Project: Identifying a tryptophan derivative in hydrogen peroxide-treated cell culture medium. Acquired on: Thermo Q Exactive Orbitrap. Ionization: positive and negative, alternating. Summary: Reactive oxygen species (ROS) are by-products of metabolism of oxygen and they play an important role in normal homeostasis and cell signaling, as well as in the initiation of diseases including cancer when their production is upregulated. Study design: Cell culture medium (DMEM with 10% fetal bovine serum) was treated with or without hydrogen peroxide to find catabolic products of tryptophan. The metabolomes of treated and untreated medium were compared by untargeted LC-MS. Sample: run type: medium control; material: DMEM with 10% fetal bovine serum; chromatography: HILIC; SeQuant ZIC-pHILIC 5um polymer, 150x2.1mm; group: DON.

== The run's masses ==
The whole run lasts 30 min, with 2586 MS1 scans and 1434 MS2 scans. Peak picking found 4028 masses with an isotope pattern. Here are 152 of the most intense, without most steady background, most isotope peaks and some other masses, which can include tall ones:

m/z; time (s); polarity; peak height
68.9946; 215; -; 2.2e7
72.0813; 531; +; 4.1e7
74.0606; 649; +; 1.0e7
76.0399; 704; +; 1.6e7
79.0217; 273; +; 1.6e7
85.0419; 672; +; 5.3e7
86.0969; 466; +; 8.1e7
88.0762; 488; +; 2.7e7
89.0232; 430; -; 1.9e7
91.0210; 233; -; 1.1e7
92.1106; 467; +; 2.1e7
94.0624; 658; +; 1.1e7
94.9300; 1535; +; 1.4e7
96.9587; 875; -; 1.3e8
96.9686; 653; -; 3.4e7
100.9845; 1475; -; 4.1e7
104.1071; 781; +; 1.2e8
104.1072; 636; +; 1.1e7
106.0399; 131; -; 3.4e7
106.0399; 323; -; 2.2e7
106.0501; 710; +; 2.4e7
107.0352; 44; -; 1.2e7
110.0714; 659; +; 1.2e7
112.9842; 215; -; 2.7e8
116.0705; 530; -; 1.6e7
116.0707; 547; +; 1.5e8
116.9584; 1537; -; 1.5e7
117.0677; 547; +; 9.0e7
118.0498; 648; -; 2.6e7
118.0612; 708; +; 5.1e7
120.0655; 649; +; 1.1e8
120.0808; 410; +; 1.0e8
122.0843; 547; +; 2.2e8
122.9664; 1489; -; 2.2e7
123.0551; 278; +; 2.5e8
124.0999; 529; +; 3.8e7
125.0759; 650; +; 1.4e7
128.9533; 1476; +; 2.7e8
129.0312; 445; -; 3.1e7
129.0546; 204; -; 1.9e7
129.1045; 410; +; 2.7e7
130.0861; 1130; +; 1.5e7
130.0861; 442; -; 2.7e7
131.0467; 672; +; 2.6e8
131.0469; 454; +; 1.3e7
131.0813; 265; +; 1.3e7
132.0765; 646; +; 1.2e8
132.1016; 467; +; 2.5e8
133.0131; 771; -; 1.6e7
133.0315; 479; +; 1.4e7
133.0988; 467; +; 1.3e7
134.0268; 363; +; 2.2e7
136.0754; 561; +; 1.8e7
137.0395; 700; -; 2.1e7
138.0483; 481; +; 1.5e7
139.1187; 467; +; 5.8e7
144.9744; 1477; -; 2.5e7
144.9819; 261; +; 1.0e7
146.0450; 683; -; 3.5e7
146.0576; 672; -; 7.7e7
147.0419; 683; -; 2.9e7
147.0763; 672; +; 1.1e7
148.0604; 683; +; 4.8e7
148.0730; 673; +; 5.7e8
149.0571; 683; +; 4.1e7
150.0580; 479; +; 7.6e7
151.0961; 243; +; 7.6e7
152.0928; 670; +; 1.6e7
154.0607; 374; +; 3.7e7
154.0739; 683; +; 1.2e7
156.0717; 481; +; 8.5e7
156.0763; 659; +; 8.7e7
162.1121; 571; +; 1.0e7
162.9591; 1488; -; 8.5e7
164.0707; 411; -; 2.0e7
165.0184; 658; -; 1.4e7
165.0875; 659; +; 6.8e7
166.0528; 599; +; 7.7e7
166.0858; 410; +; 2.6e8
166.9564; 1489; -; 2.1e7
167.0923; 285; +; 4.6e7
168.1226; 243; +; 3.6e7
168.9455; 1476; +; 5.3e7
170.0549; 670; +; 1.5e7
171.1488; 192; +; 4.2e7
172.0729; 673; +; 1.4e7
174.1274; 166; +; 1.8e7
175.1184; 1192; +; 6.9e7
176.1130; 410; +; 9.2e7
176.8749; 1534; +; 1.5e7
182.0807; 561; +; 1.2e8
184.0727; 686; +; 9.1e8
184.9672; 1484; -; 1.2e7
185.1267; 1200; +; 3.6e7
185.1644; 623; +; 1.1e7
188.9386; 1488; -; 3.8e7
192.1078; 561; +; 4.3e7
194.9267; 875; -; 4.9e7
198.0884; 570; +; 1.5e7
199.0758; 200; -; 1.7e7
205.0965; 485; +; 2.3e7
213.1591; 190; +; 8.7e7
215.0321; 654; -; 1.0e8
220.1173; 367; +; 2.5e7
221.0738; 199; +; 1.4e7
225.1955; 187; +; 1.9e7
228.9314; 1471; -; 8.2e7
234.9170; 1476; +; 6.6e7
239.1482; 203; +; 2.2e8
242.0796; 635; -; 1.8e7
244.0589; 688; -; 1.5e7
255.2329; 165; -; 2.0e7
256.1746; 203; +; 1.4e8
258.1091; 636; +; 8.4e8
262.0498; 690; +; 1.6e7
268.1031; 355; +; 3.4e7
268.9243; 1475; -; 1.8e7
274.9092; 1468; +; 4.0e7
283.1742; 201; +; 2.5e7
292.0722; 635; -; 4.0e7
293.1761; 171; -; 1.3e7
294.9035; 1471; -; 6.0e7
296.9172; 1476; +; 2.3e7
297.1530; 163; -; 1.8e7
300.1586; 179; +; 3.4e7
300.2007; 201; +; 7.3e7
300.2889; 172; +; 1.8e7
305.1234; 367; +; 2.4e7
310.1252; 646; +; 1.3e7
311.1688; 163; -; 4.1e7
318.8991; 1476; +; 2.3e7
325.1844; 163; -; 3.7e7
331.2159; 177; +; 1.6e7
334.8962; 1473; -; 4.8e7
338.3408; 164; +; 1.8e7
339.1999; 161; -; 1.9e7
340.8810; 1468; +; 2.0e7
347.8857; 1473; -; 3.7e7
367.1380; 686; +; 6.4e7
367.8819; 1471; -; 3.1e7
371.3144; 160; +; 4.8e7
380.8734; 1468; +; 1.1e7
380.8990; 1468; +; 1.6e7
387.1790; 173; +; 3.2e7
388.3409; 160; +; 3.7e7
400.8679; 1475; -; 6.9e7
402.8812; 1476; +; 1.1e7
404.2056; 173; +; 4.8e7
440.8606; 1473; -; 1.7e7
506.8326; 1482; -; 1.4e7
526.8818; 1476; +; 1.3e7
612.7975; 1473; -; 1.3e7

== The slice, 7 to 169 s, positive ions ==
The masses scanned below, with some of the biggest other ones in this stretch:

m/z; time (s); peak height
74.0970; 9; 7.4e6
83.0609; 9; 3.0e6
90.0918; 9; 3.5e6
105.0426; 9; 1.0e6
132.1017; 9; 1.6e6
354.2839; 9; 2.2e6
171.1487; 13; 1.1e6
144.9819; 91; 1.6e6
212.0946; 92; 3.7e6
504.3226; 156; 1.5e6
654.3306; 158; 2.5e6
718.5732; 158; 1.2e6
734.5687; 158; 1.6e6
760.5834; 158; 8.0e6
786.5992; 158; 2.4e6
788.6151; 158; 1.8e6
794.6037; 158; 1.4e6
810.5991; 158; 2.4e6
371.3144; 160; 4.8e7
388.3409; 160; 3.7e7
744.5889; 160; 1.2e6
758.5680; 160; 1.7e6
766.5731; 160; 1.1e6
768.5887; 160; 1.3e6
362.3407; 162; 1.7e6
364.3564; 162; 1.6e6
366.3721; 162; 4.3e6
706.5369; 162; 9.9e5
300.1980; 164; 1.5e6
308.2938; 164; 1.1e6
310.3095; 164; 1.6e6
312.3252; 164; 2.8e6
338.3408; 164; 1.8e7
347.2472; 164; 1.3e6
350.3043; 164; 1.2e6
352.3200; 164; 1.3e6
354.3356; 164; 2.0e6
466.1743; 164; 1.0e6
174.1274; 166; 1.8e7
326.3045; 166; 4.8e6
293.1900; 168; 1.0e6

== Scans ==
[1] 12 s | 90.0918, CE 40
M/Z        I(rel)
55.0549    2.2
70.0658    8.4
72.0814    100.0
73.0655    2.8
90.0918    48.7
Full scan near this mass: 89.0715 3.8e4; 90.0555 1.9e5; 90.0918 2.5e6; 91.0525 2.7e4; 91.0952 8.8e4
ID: Likely formula C4H11NO ([M+H]+, ion C4H12NO+). Estimated probability 0.82.
Assigned peaks:
- 90.0918: C4H12NO+ precursor
- 72.0814: C4H10N+ (loss of H2O)
Candidates for C4H11NO [M+H]+, with the chance of each:
- Dimethylethanolamine, CN(C)CCO 0.48
- 2-(ethylamino)ethanol, CCNCCO 0.04
- not listed 0.48

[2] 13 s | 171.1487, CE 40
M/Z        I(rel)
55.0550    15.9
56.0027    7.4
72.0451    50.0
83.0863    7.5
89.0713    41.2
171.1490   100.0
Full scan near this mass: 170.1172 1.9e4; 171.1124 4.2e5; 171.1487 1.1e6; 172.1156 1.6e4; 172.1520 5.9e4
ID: Tentatively 3-Cyclohexyl-1,1-dimethylurea, CN(C)C(=O)NC1CCCCC1 (C9H18N2O, [M+H]+). Estimated probability 0.52.
Assigned peaks:
- 171.1490: C9H19N2O+ precursor
- 89.0713: C3H9N2O+ (loss of C6H10)
- 83.0863: C6H11+ (loss of C3H8N2O)
- 72.0451: C3H6NO+ (loss of C6H13N)
- 55.0550: C4H7+ (loss of C5H12N2O)
Candidates for C9H18N2O [M+H]+, with the chance of each:
- 3-Cyclohexyl-1,1-dimethylurea, CN(C)C(=O)NC1CCCCC1 0.52
- not listed 0.48

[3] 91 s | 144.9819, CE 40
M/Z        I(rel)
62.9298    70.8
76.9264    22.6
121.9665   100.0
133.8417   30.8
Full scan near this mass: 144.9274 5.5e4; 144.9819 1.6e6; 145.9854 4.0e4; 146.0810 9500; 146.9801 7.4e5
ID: Reads as inorganic or metal-containing ion. Estimated probability 0.65.

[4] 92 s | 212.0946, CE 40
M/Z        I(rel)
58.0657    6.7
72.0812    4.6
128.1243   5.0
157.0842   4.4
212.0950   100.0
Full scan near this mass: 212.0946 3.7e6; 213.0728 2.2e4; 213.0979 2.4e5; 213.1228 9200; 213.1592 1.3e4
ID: Likely formula C7H17NO4S ([M+H]+, ion C7H18NO4S+). Estimated probability 0.78.
Assigned peaks:
- 212.0950: C7H18NO4S+ precursor
- 72.0812: C4H10N+ (loss of C3H8O4S)
- 58.0657: C3H8N+ (loss of C4H10O4S)
Candidates for C7H17NO4S [M+H]+, with the chance of each:
- C[N+](C)(CCO)CCCS(=O)(=O)[O-] 0.44
- not listed 0.56

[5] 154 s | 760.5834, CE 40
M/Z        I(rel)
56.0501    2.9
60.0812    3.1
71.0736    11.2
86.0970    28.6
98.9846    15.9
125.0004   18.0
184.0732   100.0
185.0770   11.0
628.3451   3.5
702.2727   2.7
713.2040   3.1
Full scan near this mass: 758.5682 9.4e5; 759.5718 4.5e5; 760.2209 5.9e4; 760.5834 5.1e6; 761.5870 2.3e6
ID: Fragments are those of a phosphatidylcholine. Mass fits PC 34:1, C42H82NO8P, as [M+H]+.
Assigned peaks:
- 184.0732: C5H15NO4P+
- 125.0004: C2H6O4P+
- 98.9846: H4O4P+
- 86.0970: C5H12N+

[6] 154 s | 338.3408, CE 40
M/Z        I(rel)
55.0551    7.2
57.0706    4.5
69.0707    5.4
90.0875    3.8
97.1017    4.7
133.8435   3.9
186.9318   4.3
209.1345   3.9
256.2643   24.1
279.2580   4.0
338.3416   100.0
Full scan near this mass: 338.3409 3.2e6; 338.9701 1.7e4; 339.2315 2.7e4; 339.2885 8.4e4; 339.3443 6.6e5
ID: The ion is C22H44NO+. Estimated probability 1.00.
Assigned peaks:
- 338.3416: C22H44NO+ precursor
- 256.2643: C16H34NO+ (loss of C6H10)
- 97.1017: C7H13+
- 69.0707: C5H9+
- 57.0706: C4H9+
- 55.0551: C4H7+
Candidates for C22H43NO [M+H]+, with the chance of each:
- N-cyclohexylhexadecanamide, CCCCCCCCCCCCCCCC(=O)NC1CCCCC1 0.28
- not listed 0.72

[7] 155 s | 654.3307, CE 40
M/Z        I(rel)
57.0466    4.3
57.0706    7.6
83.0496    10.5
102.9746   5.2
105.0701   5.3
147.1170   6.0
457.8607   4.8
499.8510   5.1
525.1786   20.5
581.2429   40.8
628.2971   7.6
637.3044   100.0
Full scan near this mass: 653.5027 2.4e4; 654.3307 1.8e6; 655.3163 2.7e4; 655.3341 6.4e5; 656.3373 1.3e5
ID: Ion formula probably C33H54NO8P2+.

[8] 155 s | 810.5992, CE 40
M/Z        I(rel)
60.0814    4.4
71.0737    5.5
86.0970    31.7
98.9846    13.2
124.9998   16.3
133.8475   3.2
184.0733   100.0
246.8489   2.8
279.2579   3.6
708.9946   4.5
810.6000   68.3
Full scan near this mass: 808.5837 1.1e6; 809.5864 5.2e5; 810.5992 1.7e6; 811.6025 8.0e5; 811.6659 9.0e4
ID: Fragments are those of a phosphatidylcholine. Mass fits PC 38:4, C46H84NO8P, as [M+H]+.
Assigned peaks:
- 810.6000: C46H85NO8P+ precursor
- 184.0733: C5H15NO4P+
- 124.9998: C2H6O4P+
- 98.9846: H4O4P+
- 86.0970: C5H12N+
- 60.0814: C3H10N+

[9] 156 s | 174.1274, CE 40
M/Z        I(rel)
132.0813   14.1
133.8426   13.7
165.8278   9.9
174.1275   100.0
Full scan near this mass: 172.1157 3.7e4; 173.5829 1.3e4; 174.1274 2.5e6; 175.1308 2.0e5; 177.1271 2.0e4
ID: Likely formula C12H15N ([M+H]+, ion C12H16N+).

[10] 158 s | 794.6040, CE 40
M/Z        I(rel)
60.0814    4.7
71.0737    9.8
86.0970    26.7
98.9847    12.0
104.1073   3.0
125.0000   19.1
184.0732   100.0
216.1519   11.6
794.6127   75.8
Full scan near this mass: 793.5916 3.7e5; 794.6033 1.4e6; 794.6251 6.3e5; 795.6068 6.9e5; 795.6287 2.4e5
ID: Lipid: PC O-38:5 (C46H84NO7P, [M+H]+).
Assigned peaks:
- 794.6127: C46H85NO7P+ precursor
- 184.0732: C5H15NO4P+
- 125.0000: C2H6O4P+
- 98.9847: H4O4P+
- 86.0970: C5H12N+
- 60.0814: C3H10N+

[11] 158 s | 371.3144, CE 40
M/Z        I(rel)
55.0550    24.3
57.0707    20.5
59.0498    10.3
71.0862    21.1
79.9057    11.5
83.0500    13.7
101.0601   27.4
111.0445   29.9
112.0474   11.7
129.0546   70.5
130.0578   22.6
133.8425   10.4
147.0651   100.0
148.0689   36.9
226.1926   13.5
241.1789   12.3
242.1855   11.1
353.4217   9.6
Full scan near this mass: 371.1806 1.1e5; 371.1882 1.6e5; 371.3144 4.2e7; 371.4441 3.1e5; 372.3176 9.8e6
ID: [M+H]+ of C22H42O4, probably Di(2-ethylhexyl) adipate, CCCCC(CC)COC(=O)CCCCC(=O)OCC(CC)CCCC. Estimated probability 0.84. Class: Fatty Acyls.
Assigned peaks:
- 147.0651: C6H11O4+
- 129.0546: C6H9O3+
- 111.0445: C6H7O2+
- 101.0601: C5H9O2+
- 83.0500: C5H7O+
- 71.0862: C5H11+
- 59.0498: C3H7O+
- 57.0707: C4H9+ (*CCCC)
- 55.0550: C4H7+
Candidates for C22H42O4 [M+H]+, with the chance of each:
- Di(2-ethylhexyl) adipate, CCCCC(CC)COC(=O)CCCCC(=O)OCC(CC)CCCC 0.84
- not listed 0.16

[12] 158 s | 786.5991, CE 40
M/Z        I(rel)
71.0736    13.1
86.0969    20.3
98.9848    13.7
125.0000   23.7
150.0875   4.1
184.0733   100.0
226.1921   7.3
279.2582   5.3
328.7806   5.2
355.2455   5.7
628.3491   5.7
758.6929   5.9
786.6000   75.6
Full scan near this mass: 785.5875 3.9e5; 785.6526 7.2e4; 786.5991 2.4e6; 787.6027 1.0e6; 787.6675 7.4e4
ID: PC 36:2, C44H84NO8P, [M+H]+; phosphatidylcholine by its class-specific fragments. Sum composition; the individual chains are not resolved.
Assigned peaks:
- 786.6000: C44H85NO8P+ precursor
- 184.0733: C5H15NO4P+
- 125.0000: C2H6O4P+
- 98.9848: H4O4P+
- 86.0969: C5H12N+

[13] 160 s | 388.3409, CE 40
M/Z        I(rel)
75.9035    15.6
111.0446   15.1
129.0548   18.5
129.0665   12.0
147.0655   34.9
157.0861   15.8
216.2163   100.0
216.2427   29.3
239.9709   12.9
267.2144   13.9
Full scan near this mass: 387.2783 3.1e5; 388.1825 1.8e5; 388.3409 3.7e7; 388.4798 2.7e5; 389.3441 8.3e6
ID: Ion formula probably C22H46NO4+. Another ion of the same compound would help confirm this.

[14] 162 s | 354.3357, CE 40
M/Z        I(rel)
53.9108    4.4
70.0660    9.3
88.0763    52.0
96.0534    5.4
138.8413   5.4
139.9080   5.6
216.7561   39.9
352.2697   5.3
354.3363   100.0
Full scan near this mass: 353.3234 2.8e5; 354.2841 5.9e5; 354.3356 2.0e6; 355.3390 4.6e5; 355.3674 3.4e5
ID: Ion formula probably C22H44NO2+.

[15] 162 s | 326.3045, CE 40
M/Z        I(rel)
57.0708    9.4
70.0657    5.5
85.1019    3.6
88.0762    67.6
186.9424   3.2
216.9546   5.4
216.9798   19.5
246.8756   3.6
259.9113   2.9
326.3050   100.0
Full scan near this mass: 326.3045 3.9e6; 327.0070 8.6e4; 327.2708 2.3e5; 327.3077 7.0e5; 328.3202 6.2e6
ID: The ion is C20H40NO2+. Estimated probability 1.00.
Assigned peaks:
- 326.3050: C20H40NO2+ precursor
- 88.0762: C4H10NO+
- 85.1019: C6H13+
- 70.0657: C4H8N+
- 57.0708: C4H9+
Candidates for C20H39NO2 [M+H]+, with the chance of each:
- 1-morpholin-4-ylhexadecan-1-one, CCCCCCCCCCCCCCCC(=O)N1CCOCC1 0.14
- not listed 0.86

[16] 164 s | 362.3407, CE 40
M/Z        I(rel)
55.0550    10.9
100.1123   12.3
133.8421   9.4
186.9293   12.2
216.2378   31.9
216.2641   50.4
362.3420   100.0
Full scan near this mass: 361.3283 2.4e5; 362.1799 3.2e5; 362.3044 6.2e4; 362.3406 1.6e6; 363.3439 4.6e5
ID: Ion formula probably C24H44NO+.

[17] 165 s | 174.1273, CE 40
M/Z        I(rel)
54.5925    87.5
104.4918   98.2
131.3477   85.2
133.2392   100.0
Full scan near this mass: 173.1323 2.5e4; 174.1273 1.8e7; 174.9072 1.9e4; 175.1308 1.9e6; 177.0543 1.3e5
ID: Ion formula probably C12H16N+. A better scan would help confirm this. Much of the strong signal is not assigned to this ion.

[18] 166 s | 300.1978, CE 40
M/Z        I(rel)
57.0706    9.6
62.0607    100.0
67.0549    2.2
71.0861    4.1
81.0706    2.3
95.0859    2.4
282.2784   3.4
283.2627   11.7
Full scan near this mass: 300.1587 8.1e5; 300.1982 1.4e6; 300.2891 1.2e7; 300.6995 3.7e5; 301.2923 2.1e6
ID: Reads as multiply charged ion. Another ion of the same compound would help confirm this. Estimated probability 0.90. The spectrum may be mixed.

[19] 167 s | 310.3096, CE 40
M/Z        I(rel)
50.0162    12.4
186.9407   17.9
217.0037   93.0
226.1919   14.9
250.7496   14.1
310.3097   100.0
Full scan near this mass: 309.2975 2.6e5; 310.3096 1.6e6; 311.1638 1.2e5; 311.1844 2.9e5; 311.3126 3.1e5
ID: Ion formula probably C20H40NO+. Much of the strong signal is not assigned to this ion.

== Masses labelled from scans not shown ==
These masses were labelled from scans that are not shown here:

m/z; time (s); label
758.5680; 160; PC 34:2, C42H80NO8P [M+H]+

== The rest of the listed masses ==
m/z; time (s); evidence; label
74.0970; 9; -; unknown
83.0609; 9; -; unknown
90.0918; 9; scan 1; probably C4H11NO [M+H]+
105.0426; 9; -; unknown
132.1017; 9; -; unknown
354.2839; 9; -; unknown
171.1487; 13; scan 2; tentatively 3-Cyclohexyl-1,1-dimethylurea, C9H18N2O [M+H]+
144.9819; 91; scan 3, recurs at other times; probably an inorganic or metal-containing ion (perhaps background, or a peak's tail)
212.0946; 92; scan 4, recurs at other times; probably C7H17NO4S [M+H]+ (perhaps background, or a peak's tail)
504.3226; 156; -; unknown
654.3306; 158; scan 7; tentatively C33H54NO8P2+
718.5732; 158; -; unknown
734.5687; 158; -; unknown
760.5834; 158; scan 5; PC 34:1, C42H82NO8P [M+H]+
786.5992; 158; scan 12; PC 36:2, C44H84NO8P [M+H]+
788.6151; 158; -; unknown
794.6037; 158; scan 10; PC O-38:5, C46H84NO7P [M+H]+
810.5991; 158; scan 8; PC 38:4, C46H84NO8P [M+H]+
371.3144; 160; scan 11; likely Di(2-ethylhexyl) adipate, C22H42O4 [M+H]+, usually a lab contaminant
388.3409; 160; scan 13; tentatively C22H46NO4+
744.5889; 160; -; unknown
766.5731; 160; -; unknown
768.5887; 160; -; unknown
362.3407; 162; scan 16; tentatively C24H44NO+
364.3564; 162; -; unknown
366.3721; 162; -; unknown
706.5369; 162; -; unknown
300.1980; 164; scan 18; probably a multiply charged ion
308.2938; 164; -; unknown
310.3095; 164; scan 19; tentatively C20H40NO+ (the spectrum may be mixed)
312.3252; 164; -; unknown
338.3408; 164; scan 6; C22H44NO+
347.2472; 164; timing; probably [2M+H]+ of the molecule that gives 174.1274 (C12H15N)
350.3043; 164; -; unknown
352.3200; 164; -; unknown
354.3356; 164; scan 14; tentatively C22H44NO2+
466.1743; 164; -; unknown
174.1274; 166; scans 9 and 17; probably C12H15N [M+H]+
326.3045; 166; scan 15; C20H40NO2+
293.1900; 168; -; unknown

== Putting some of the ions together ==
- At 166 s, 2 masses probably come from one molecule, C12H15N: 174.1274 [M+H]+ and 347.2472 [2M+H]+.